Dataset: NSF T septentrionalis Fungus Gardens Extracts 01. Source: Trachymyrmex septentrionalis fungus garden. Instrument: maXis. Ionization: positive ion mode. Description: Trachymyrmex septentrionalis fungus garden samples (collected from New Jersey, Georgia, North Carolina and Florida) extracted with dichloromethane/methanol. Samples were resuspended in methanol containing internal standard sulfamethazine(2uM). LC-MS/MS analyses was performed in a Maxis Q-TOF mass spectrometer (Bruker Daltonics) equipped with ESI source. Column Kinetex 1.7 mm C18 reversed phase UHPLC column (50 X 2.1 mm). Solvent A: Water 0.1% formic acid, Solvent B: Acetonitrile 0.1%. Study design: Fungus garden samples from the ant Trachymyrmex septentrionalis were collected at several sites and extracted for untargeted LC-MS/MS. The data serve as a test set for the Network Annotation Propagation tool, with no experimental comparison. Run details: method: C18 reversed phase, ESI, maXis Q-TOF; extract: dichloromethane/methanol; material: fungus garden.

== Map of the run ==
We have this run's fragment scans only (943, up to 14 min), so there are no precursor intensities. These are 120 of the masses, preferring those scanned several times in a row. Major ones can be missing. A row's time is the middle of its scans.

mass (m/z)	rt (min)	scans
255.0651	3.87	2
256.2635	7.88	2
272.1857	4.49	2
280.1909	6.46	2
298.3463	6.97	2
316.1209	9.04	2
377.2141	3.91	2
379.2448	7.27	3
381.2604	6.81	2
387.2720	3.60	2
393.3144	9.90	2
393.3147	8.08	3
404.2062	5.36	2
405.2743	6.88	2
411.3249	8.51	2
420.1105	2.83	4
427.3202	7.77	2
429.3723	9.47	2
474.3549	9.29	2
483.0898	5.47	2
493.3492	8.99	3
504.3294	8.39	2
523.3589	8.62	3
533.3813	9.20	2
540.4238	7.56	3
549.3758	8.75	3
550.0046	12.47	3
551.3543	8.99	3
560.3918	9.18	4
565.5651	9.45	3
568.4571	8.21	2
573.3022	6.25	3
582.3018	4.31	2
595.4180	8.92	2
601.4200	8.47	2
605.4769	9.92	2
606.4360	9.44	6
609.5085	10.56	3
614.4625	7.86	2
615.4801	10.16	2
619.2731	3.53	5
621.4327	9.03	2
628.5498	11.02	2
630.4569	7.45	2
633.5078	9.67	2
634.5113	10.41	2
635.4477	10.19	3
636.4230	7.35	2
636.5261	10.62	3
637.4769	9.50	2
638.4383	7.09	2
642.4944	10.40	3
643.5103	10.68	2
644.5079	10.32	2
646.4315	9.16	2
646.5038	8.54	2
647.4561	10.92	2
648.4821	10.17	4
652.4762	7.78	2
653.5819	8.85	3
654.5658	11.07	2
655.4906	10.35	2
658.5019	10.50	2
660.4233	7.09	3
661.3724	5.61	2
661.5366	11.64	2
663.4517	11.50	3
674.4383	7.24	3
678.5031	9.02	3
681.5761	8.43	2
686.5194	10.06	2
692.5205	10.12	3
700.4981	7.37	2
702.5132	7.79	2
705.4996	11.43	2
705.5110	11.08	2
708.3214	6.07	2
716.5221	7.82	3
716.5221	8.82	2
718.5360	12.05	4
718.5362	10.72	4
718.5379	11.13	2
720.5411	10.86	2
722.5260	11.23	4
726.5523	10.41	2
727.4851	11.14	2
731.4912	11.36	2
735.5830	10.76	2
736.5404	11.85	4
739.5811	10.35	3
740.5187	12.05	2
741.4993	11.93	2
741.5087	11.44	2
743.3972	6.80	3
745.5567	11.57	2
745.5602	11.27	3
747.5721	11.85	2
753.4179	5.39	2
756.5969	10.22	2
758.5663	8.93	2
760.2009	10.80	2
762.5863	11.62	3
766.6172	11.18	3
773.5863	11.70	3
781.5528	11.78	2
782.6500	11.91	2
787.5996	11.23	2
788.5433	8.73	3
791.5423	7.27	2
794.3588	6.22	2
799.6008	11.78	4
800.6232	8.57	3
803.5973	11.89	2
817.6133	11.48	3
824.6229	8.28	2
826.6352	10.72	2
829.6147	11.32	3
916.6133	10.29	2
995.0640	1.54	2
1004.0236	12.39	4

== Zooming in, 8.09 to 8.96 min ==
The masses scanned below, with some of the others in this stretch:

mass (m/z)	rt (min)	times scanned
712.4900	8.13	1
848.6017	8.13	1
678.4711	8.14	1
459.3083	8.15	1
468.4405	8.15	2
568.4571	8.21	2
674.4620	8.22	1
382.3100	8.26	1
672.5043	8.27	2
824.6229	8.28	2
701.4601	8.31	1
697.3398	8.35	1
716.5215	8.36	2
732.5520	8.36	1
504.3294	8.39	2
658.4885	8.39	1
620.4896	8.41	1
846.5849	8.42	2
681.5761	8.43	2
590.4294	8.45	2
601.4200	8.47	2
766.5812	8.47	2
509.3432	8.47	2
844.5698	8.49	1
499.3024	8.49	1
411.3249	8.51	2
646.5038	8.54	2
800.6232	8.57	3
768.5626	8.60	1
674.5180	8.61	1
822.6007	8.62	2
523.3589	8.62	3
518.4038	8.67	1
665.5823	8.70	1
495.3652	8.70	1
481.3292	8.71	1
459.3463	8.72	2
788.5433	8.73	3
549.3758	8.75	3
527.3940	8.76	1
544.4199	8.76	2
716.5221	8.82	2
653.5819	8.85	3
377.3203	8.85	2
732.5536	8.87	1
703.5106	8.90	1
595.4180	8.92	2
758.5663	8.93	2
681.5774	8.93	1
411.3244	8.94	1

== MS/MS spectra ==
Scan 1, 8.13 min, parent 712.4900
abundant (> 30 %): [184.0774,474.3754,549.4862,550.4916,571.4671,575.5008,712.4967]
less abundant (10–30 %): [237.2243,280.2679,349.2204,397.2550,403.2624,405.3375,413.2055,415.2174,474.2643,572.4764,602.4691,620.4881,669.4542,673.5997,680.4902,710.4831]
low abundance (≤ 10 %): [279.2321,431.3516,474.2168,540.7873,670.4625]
The ion is best explained as C39H71NO8P+.
Annotated peaks:
- 279.2321 C18H31O2+
- 405.3375 C26H45O3+
- 431.3516 C28H47O3+
- 549.4862 C35H65O4+
- 575.5008 C37H67O4+
- 602.4691 C37H65NO3P+
- 712.4967 precursor

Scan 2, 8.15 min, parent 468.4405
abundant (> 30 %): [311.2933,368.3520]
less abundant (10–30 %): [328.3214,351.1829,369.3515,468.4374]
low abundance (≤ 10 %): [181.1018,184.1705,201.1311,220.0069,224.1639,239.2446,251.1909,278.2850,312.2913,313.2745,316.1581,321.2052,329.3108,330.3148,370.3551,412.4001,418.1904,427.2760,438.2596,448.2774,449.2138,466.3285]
The ion is C29H58NO3+. A better scan would help confirm this.
Annotated peaks:
- 278.2850 C19H36N+
- 311.2933 C20H39O2+
- 313.2745 C19H37O3+
- 328.3214 C20H42NO2+
- 368.3520 C23H46NO2+
- 369.3515 C27H45+
- 468.4374 precursor

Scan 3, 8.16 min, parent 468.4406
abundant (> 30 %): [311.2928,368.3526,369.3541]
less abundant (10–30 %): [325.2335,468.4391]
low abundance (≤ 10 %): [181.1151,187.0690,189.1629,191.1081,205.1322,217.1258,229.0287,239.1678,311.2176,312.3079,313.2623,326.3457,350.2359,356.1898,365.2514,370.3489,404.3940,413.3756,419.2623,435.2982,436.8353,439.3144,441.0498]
The ion is C29H58NO3+.
Annotated peaks:
- 189.1629 C14H21+
- 311.2928 C20H39O2+
- 368.3526 C23H46NO2+
- 468.4391 precursor

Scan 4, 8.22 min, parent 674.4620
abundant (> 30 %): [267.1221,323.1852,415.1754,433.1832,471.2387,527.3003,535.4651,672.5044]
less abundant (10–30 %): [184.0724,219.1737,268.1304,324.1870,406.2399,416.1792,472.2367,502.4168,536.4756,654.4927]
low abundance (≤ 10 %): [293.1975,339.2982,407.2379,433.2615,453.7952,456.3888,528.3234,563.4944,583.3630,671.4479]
Best ion formula, uncertain: C39H64NO8+. A better scan would help confirm this.

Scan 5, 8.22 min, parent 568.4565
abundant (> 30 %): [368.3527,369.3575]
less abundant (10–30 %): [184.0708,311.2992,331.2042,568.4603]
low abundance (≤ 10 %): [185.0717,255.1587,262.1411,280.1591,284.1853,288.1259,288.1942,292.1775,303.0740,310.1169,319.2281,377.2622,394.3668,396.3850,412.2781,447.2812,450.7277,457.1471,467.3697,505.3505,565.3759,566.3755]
Best ion formula, uncertain: C33H62NO6+.
Annotated peaks:
- 255.1587 C14H23O4+
- 284.1853 C15H26NO4+
- 288.1942 C18H26NO2+
- 368.3527 C23H46NO2+
- 394.3668 C25H48NO2+
- 396.3850 C25H50NO2+
- 568.4603 precursor

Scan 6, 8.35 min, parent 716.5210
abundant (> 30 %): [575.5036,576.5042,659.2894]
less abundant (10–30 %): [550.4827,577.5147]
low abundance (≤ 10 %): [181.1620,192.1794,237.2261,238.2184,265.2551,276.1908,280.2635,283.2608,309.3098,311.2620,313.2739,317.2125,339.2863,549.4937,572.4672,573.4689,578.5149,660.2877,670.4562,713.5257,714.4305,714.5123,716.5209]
Lipid: PE 34:2 (C39H74NO8P, [M+H]+). Sum composition; the individual chains are not resolved.
Annotated peaks:
- 280.2635 C18H34NO+
- 550.4827 C34H64NO4+
- 572.4672 C36H62NO4+
- 575.5036 C37H67O4+
- 578.5149 C36H68NO4+
- 716.5209 precursor

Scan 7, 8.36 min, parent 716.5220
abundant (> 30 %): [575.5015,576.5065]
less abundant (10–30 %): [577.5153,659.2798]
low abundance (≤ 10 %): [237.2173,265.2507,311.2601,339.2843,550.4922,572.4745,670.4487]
Fragments are those of a phosphatidylethanolamine. Mass fits PE 34:2, C39H74NO8P, as [M+H]+. Only the total of carbons and double bonds is known.
Annotated peaks:
- 575.5015 C37H67O4+

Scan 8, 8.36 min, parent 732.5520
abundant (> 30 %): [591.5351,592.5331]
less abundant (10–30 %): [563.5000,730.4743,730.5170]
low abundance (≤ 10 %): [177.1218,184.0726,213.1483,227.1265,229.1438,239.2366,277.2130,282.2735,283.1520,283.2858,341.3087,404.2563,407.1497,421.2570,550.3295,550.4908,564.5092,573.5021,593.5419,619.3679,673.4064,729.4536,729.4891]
The ion is C40H79NO8P+. Likely class: Glycerophospholipids.
Annotated peaks:
- 184.0726 C5H15NO4P+
- 213.1483 C12H21O3+
- 227.1265 C12H19O4+
- 229.1438 C12H21O4+
- 239.2366 C16H31O+
- 404.2563 C20H39NO5P+
- 564.5092 C32H71NO4P+
- 573.5021 C34H70O4P+
- 591.5351 C38H71O4+

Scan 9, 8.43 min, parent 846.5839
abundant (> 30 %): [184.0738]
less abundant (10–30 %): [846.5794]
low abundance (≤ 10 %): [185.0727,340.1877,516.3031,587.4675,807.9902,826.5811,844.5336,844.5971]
Best ion formula, uncertain: C45H85NO11P+.
Annotated peaks:
- 184.0738 C5H15NO4P+
- 846.5794 precursor

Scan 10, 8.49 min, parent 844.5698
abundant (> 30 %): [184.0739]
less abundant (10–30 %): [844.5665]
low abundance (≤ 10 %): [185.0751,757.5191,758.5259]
Best ion formula, uncertain: C45H83NO11P+.
Annotated peaks:
- 184.0739 C5H15NO4P+
- 844.5665 precursor

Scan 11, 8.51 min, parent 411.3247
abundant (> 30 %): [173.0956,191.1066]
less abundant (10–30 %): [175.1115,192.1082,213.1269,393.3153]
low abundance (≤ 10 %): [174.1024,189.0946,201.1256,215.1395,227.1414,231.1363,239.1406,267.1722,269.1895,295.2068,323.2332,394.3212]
The ion is C28H43O2+. Likely class: Steroids and steroid derivatives.
Annotated peaks:
- 173.0956 C12H13O+
- 175.1115 C12H15O+
- 191.1066 C12H15O2+
- 213.1269 C15H17O+
- 393.3153 C28H41O+ (loss of H2O)

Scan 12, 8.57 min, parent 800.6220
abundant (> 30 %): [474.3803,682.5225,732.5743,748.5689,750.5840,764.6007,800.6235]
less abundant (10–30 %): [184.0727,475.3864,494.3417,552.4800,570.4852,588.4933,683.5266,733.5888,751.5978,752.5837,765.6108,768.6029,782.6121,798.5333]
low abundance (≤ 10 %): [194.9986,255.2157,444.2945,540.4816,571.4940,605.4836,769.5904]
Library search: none. No formula scored well. Precursor loses H2O to 782.6121, 2 H2O to 764.6007.

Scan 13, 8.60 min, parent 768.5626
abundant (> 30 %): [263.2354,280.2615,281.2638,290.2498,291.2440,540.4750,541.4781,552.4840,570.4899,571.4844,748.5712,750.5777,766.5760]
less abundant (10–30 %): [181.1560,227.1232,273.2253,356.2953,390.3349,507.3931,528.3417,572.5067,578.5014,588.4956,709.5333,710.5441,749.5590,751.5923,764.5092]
Best ion formula, uncertain: C43H78NO10+.

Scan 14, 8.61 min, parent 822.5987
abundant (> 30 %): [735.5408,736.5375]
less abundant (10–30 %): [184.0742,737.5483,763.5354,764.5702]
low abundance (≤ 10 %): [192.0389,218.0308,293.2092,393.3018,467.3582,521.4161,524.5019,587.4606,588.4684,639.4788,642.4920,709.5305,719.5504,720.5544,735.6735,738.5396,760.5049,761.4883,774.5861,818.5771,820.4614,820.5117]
Best ion formula, uncertain: C47H85NO8P+.

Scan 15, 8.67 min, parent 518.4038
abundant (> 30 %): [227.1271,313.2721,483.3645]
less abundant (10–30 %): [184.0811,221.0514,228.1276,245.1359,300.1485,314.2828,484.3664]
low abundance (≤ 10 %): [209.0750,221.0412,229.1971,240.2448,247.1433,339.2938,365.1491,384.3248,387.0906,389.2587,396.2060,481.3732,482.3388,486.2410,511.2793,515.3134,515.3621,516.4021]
Best ion formula, uncertain: C28H56NO7+.
Annotated peaks:
- 184.0811 C5H14NO6+
- 227.1271 C12H19O4+
- 313.2721 C19H37O3+
- 384.3248 C26H42NO+

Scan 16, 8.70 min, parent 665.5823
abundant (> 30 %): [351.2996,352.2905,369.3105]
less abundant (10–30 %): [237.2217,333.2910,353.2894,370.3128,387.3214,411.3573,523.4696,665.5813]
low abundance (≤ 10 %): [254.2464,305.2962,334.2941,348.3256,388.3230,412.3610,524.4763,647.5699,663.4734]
Likely formula C40H76N2O5 ([M+H]+, ion C40H77N2O5+). Likely class: Carboxylic acids and derivatives.
Annotated peaks:
- 237.2217 C16H29O+
- 254.2464 C16H32NO+
- 305.2962 C20H37N2+
- 333.2910 C21H37N2O+
- 348.3256 C23H42NO+
- 351.2996 C21H39N2O2+
- 369.3105 C21H41N2O3+
- 387.3214 C21H43N2O4+
- 411.3573 C24H47N2O3+
- 523.4696 C33H63O4+
- 647.5699 C40H75N2O4+ (loss of H2O)
- 665.5813 precursor
Possible structures for C40H76N2O5 [M+H]+ (probability):
- 0.21 CCCCCCCCCCCCCC(CC(=O)NC(CCCN)C(=O)O)OC(=O)CCCCCCCCCC1CC1CCCCCC
- 0.18 CCCCCCCCCC=CCCCCCCCC(=O)OC(CCCCCCCC)CCCCCCC(=O)NC(CCCN)C(=O)O
- 0.61 none of these

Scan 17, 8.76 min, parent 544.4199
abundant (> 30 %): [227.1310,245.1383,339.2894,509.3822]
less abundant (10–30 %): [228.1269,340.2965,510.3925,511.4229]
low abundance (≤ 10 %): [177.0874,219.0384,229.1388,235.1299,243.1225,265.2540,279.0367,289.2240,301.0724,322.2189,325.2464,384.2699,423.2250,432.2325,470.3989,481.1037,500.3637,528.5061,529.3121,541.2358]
Best ion formula, uncertain: C30H58NO7+. This ion alone may not settle the call.
Annotated peaks:
- 227.1310 C15H17NO+•
- 243.1225 C12H19O5+
- 245.1383 C12H21O5+
- 339.2894 C21H39O3+
- 509.3822 C30H53O6+ (loss of H2O + NH3)
- 510.3925 C30H54O6+•

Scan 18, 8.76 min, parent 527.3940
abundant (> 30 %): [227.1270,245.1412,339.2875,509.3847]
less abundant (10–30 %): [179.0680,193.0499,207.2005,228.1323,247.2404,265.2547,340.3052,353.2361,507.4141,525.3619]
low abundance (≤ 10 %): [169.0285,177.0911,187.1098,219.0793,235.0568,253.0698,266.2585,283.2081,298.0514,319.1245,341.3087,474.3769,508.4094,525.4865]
The ion is C30H55O7+.
Annotated peaks:
- 177.0911 C11H13O2+
- 193.0499 C10H9O4+
- 227.1270 C12H19O4+
- 339.2875 C21H39O3+
- 509.3847 C30H53O6+ (loss of H2O)

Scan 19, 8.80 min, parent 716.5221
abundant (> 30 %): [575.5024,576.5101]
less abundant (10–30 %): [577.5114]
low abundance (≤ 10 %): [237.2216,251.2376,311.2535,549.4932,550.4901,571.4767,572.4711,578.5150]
Lipid: PE 34:2 (C39H74NO8P, [M+H]+). Only the total of carbons and double bonds is known.
Annotated peaks:
- 237.2216 C16H29O+
- 575.5024 C37H67O4+
- 576.5101 C33H71NO4P+

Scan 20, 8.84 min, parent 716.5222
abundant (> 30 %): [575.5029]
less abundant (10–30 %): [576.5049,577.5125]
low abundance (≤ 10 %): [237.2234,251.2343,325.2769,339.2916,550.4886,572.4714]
phosphatidylethanolamine; PE 34:2; C39H74NO8P; [M+H]+. Sum composition; the individual chains are not resolved.
Annotated peaks:
- 575.5029 C37H67O4+

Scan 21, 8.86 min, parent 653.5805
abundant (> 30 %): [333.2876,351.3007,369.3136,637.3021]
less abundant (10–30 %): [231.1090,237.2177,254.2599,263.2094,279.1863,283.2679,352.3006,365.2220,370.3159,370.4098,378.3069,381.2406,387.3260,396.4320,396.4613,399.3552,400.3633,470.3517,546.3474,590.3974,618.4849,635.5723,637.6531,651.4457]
Best ion formula, uncertain: C39H77N2O5+.

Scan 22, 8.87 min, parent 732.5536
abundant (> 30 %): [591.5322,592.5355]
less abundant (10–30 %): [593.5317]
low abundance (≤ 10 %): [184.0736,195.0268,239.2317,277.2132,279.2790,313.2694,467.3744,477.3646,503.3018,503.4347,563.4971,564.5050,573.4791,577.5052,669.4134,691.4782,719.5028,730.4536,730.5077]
Level 3: PE 35:1 | C40H78NO8P | [M+H]+.
Annotated peaks:
- 591.5322 C38H71O4+

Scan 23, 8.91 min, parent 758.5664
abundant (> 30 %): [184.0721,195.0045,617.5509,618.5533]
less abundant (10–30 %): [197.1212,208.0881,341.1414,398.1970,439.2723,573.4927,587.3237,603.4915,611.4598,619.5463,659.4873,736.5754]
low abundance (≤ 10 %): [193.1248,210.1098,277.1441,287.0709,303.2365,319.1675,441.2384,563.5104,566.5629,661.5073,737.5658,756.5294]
The ion is C42H81NO8P+. Likely class: Glycerophospholipids.
Annotated peaks:
- 195.0045 C5H8O6P+
- 277.1441 C16H21O4+
- 573.4927 C40H63NO+•
- 611.4598 C39H64O3P+
- 617.5509 C40H73O4+

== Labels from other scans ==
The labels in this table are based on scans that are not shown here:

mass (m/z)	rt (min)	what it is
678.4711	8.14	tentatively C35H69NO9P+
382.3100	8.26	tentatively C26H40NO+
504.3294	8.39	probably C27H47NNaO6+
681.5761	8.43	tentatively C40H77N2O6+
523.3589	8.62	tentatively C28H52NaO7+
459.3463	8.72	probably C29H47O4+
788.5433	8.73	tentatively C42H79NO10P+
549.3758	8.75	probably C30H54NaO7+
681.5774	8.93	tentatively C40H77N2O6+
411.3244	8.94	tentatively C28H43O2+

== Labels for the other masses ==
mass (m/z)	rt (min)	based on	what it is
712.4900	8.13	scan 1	C39H71NO8P+
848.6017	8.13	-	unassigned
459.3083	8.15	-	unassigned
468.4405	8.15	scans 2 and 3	probably C29H58NO3+
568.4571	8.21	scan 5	tentatively C33H62NO6+
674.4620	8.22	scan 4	tentatively C39H64NO8+
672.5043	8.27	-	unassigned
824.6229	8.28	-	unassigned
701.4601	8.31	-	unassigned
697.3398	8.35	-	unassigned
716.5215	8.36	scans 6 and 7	PE 34:2, C39H74NO8P [M+H]+
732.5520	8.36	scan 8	C40H79NO8P+
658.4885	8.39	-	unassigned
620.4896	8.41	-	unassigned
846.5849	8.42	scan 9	tentatively C45H85NO11P+
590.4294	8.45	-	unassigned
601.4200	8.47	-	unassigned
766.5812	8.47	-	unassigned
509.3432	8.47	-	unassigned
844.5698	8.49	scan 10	tentatively C45H83NO11P+
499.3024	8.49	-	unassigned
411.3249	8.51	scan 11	C28H43O2+
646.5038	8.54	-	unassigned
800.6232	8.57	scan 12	unassigned
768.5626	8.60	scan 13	tentatively C43H78NO10+
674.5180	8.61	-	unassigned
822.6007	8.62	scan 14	tentatively C47H85NO8P+
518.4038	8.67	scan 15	tentatively C28H56NO7+
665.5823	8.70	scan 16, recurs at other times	probably C40H76N2O5 [M+H]+ (perhaps background, or a peak's tail)
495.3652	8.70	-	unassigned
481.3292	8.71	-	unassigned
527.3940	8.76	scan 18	C30H55O7+
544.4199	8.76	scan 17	tentatively C30H58NO7+
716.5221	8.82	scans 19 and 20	PE 34:2, C39H74NO8P [M+H]+
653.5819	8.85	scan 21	tentatively C39H77N2O5+
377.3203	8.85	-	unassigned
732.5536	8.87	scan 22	PE 35:1, C40H78NO8P [M+H]+
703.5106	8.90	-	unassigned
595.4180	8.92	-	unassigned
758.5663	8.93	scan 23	C42H81NO8P+